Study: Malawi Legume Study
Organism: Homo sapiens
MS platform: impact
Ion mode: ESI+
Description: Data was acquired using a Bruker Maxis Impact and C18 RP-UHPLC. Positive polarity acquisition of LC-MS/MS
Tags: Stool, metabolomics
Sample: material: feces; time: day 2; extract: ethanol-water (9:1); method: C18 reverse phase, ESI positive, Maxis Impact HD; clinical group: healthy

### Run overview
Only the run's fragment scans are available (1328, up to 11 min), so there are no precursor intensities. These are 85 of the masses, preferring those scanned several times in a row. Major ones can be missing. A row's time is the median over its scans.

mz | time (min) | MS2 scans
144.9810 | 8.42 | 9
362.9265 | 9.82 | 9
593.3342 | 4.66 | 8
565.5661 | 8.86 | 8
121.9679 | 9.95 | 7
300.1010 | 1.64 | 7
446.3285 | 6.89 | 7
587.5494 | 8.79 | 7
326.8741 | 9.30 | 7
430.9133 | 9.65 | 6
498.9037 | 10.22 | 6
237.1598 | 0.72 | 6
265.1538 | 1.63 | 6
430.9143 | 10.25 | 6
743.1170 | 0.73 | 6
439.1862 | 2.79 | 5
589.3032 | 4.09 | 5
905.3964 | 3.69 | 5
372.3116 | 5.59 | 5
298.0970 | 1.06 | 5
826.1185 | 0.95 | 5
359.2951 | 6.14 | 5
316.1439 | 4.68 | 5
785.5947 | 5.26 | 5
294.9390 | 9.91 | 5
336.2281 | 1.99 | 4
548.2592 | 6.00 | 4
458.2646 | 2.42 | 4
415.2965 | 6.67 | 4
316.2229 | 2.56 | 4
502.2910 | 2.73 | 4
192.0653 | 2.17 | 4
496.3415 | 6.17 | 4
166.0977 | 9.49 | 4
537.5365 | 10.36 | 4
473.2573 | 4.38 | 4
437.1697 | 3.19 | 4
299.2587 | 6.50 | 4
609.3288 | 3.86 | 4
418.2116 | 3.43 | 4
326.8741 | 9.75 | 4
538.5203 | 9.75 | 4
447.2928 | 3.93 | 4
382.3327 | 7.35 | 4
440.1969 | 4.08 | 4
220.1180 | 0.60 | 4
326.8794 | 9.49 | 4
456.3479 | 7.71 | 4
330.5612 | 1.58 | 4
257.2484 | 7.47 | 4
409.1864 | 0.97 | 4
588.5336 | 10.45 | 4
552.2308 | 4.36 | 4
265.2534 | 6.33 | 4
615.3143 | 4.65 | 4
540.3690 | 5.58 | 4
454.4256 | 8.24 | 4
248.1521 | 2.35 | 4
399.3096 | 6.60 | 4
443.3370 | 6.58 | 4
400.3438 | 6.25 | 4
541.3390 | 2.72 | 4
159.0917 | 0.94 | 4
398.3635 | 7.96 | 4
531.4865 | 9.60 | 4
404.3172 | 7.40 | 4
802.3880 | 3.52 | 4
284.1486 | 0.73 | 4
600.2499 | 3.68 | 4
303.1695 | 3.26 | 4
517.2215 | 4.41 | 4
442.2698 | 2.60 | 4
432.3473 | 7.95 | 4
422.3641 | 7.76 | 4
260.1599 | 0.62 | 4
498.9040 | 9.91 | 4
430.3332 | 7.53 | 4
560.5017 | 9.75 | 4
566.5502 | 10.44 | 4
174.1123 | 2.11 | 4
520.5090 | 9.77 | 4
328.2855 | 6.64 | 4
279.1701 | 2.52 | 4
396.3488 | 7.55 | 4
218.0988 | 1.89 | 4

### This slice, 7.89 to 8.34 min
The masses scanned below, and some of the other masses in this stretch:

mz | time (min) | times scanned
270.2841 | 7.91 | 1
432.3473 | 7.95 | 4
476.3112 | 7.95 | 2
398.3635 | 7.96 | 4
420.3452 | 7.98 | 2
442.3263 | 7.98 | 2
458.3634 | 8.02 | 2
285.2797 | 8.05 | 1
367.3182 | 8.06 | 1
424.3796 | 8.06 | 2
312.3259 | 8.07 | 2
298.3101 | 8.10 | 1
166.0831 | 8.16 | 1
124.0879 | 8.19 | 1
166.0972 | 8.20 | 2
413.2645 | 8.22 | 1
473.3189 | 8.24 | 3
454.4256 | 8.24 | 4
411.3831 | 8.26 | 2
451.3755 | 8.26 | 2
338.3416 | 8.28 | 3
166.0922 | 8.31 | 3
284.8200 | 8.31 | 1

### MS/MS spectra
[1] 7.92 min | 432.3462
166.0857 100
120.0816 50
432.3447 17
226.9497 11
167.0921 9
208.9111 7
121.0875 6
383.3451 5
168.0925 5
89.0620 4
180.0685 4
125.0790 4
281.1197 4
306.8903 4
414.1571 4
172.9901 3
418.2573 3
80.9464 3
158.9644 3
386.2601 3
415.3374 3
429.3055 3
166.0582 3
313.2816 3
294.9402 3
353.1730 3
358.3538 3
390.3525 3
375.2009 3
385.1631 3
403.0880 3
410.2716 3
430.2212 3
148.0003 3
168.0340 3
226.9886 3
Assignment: Ion formula C27H46NO3+; adduct and structure open.
Peaks: 432.3447: C27H46NO3+ (precursor); 166.0857: C9H12NO2+; 120.0816: C8H10N+

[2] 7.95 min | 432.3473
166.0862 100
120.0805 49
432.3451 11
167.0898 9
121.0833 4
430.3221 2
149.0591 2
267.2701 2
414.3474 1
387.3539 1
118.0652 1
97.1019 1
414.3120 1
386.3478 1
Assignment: [M+H]+ of C27H45NO3; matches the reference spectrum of CCCCCCCCCCCCCCCCCC(=O)NC(Cc1ccccc1)C(=O)O. Chain isomers are possible.
Peaks: 432.3451: C27H46NO3+ (precursor); 166.0862: C9H12NO2+; 149.0591: C9H9O2+; 120.0805: C8H10N+

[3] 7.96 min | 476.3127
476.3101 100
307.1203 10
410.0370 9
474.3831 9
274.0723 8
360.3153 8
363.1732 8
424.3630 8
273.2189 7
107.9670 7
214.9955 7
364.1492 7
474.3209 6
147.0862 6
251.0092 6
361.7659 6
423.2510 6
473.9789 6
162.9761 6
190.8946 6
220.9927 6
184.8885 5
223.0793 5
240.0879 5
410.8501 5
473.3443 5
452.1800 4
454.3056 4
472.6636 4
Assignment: Appears at about the same time as scan 2, and the two masses fit one molecule, C27H45NO3, as [M+H]+ there and [M+2Na-H]+ here. From this scan alone: Tentative composition C26H42N3O5+.

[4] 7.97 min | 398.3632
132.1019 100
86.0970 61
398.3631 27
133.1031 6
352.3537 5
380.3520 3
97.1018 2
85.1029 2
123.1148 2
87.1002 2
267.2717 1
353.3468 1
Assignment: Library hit: CCCCCCCCCCCCCCCCCC(=O)NC(CC(C)C)C(=O)O; C24H47NO3; [M+H]+. Chain, branch and double-bond positions are not determined.
Peaks: 398.3631: C24H48NO3+ (precursor); 132.1019: C6H14NO2+; 97.1018: C7H13+; 86.0970: C5H12N+

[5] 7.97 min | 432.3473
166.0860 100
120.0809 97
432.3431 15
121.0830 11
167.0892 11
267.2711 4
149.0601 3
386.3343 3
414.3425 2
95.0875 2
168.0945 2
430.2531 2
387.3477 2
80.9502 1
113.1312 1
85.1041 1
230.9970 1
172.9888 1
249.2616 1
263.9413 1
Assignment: Level 2: C27H45NO3 | [M+H]+ | C(=O)(CCCCCCCCCCCCCCCCC)NC(Cc1ccccc1)C(=O)O Chain isomers are possible.
Peaks: 166.0860: C9H12NO2+; 149.0601: C9H9O2+; 120.0809: C8H10N+

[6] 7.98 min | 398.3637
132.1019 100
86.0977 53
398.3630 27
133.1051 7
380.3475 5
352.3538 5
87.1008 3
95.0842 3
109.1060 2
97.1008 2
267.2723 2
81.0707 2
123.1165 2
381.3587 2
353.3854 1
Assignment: C24H47NO3, [M+H]+, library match (level 2). SMILES CCCCCCCCCCCCCCCCCC(=O)NC(CC(C)C)C(=O)O The spectrum does not place double bonds or branches.
Peaks: 398.3630: C24H48NO3+ (precursor); 132.1019: C6H14NO2+; 123.1165: C9H15+; 97.1008: C7H13+; 86.0977: C5H12N+; 81.0707: C6H9+

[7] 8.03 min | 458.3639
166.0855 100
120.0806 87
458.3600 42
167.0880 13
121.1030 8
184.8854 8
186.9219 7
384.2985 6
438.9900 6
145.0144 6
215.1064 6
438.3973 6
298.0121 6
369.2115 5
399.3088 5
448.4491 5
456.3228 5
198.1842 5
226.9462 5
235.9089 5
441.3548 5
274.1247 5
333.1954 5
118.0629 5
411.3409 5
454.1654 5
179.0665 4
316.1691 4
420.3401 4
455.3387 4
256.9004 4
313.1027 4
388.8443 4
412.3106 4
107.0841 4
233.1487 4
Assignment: Probably FA 20:1 amide of phenylalanine, C29H47NO3, as [M+H]+.
Peaks: 458.3600: C29H48NO3+ (precursor); 215.1064: C14H15O2+; 166.0855: C9H12NO2+; 120.0806: C8H10N+

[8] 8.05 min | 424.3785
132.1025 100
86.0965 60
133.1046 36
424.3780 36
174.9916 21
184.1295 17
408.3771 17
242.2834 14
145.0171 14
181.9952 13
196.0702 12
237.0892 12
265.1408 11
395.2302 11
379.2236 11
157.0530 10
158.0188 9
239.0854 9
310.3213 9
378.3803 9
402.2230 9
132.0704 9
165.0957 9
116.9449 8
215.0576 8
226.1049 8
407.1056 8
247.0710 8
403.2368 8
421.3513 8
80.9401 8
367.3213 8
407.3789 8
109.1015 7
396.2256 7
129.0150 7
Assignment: Tentative composition C26H50NO3+.

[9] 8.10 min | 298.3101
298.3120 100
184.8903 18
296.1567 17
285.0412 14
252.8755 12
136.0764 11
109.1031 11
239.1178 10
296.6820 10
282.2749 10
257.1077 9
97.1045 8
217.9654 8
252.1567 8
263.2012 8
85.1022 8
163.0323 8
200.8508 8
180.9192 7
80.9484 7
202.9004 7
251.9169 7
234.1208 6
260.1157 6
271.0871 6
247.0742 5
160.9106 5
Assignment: Tentative composition C19H40NO+.

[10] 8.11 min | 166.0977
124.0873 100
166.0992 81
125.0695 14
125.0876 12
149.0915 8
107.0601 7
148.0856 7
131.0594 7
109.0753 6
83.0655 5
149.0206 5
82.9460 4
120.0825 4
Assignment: Likely formula C8H11N3O ([M+H]+, ion C8H12N3O+). A better scan would help confirm this.
Peaks: 166.0992: C8H12N3O+ (precursor); 124.0873: C6H10N3+ (loss of C2H2O); 109.0753: C6H9N2+ (loss of C2H3NO); 107.0601: C6H7N2+ (loss of C2H5NO)
Chance of each structure for C8H11N3O [M+H]+: 6% N-(2,5-dimethylpyrimidin-4-yl)acetamide, CC(=O)Nc1nc(C)ncc1C (in silico); 5% N-(2,6-dimethylpyrimidin-4-yl)acetamide, CC(=O)Nc1cc(C)nc(C)n1 (in silico); 5% N-(4,6-dimethylpyrimidin-2-yl)acetamide, CC(=O)Nc1nc(C)cc(C)n1; 84% not listed

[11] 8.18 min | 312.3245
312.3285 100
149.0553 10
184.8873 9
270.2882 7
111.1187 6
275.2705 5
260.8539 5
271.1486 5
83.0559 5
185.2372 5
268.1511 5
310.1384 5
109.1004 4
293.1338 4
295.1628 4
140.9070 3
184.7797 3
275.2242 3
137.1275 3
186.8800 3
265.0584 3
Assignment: Tentative composition C20H42NO+. A better scan would help confirm this.

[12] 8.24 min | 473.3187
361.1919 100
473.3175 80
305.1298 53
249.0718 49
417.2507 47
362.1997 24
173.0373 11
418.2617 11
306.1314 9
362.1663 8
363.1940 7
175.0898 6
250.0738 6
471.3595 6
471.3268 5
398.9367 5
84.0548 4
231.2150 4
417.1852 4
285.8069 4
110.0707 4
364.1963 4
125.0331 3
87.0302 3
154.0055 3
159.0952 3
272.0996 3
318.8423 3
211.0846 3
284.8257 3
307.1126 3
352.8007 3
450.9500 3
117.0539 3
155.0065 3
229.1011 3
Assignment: Likely formula C29H45O3P ([M+H]+, ion C29H46O3P+). Likely class: Benzene and substituted derivatives.
Peaks: 473.3175: C29H46O3P+ (precursor); 418.2617: C25H39O3P+•; 362.1997: C21H31O3P+•; 361.1919: C21H30O3P+; 305.1298: C17H22O3P+; 173.0373: C7H10O3P+
Chance of each structure for C29H45O3P [M+H]+: 25% CC(C)(C)c1ccc(OP(C)(=O)Oc2ccc(C(C)(C)C)cc2C(C)(C)C)c(C(C)(C)C)c1; 14% bis(2,4-ditert-butylphenyl) methyl phosphite, COP(Oc1ccc(C(C)(C)C)cc1C(C)(C)C)Oc1ccc(C(C)(C)C)cc1C(C)(C)C; 11% Cc1cc(C(C)(C)C)c(OP(O)Oc2ccc(C(C)(C)C)cc2C(C)(C)C)c(C(C)(C)C)c1; 50% not listed

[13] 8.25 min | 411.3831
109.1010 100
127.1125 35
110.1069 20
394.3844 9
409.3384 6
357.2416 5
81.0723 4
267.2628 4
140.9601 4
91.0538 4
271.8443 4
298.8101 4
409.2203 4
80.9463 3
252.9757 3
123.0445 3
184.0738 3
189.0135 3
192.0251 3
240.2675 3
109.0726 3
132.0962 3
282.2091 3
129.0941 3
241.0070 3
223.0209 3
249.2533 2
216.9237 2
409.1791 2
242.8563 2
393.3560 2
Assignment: Likely formula C26H50O3 ([M+H]+, ion C26H51O3+). A better scan would help confirm this.
Peaks: 127.1125: C8H15O+; 109.1010: C8H13+

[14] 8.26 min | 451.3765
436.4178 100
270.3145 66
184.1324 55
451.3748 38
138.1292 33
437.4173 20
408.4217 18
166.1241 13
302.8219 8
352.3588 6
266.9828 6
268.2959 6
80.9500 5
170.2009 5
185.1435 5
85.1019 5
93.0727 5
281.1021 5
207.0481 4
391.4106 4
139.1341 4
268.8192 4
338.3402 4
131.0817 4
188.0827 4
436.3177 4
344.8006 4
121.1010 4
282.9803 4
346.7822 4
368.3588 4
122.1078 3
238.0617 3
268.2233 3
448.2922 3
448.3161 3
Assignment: Tentative composition C26H52NaO4+. This ion alone may not settle the call. Some main peaks are unassigned, so the spectrum may be mixed.

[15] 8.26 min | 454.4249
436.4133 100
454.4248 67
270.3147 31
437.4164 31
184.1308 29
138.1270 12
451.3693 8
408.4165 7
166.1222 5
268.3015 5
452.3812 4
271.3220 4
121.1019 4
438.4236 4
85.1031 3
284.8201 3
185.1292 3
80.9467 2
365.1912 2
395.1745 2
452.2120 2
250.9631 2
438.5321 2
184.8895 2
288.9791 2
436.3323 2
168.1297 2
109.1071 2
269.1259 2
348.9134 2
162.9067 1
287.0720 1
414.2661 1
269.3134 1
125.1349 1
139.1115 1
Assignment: Likely formula C28H55NO3 ([M+H]+, ion C28H56NO3+). A better scan would help confirm this.
Peaks: 454.4248: C28H56NO3+ (precursor); 436.4133: C28H54NO2+ (loss of H2O); 270.3147: C18H40N+; 268.3015: C18H38N+; 166.1222: C10H16NO+; 138.1270: C9H16N+
Chance of each structure for C28H55NO3 [M+H]+: 13% 10-(octadecylamino)-10-oxodecanoic acid, CCCCCCCCCCCCCCCCCCNC(=O)CCCCCCCCC(=O)O; 3% 4-(didodecylamino)-4-oxobutanoic acid, CCCCCCCCCCCCN(CCCCCCCCCCCC)C(=O)CCC(=O)O; 84% not listed

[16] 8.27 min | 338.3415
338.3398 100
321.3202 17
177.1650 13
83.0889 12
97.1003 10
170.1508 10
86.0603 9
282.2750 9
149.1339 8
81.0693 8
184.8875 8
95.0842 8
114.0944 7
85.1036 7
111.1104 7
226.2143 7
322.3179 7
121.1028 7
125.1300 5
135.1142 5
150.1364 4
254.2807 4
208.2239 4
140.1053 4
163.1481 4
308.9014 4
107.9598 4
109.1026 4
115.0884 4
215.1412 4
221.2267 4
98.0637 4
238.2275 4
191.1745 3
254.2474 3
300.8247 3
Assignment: Ion formula C22H44NO+; adduct and structure open.

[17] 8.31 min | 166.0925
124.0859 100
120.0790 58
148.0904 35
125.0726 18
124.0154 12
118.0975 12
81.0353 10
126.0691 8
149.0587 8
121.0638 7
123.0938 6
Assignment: No confident match or formula.

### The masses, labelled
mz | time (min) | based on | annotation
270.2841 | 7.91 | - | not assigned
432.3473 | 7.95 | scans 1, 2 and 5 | putatively CCCCCCCCCCCCCCCCCC(=O)NC(Cc1ccccc1)C(=O)O or an isomer, C27H45NO3 [M+H]+
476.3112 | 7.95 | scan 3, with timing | tentatively C26H42N3O5+, though it may just be [M+2Na-H]+ of the molecule that gives 432.3473 (putatively CCCCCCCCCCCCCCCCCC(=O)NC(Cc1ccccc1)C(=O)O or an isomer)
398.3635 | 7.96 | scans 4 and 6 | putatively CCCCCCCCCCCCCCCCCC(=O)NC(CC(C)C)C(=O)O or an isomer, C24H47NO3 [M+H]+
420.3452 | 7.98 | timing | probably [M+Na]+ of the molecule that gives 398.3635 (putatively CCCCCCCCCCCCCCCCCC(=O)NC(CC(C)C)C(=O)O or an isomer)
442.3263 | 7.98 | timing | probably [M+2Na-H]+ of the molecule that gives 398.3635 (putatively CCCCCCCCCCCCCCCCCC(=O)NC(CC(C)C)C(=O)O or an isomer)
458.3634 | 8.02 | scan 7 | likely FA 20:1 amide of phenylalanine, C29H47NO3 [M+H]+
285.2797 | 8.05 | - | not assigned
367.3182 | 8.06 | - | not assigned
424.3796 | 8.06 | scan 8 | tentatively C26H50NO3+
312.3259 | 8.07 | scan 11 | tentatively C20H42NO+
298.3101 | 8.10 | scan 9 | tentatively C19H40NO+
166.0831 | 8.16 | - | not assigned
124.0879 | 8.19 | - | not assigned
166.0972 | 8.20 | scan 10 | probably C8H11N3O [M+H]+
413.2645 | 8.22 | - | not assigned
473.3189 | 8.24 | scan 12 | probably C29H45O3P [M+H]+
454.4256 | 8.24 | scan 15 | probably C28H55NO3 [M+H]+
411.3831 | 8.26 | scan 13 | probably C26H50O3 [M+H]+
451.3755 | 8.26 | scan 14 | tentatively C26H52NaO4+ (the spectrum may be mixed)
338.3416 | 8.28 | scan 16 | probably C22H44NO+
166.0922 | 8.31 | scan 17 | not assigned
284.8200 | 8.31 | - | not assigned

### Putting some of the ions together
- At 7.96 min, 3 masses probably come from one molecule, putatively CCCCCCCCCCCCCCCCCC(=O)NC(CC(C)C)C(=O)O or an isomer (C24H47NO3): 398.3635 [M+H]+, 420.3452 [M+Na]+ and 442.3263 [M+2Na-H]+.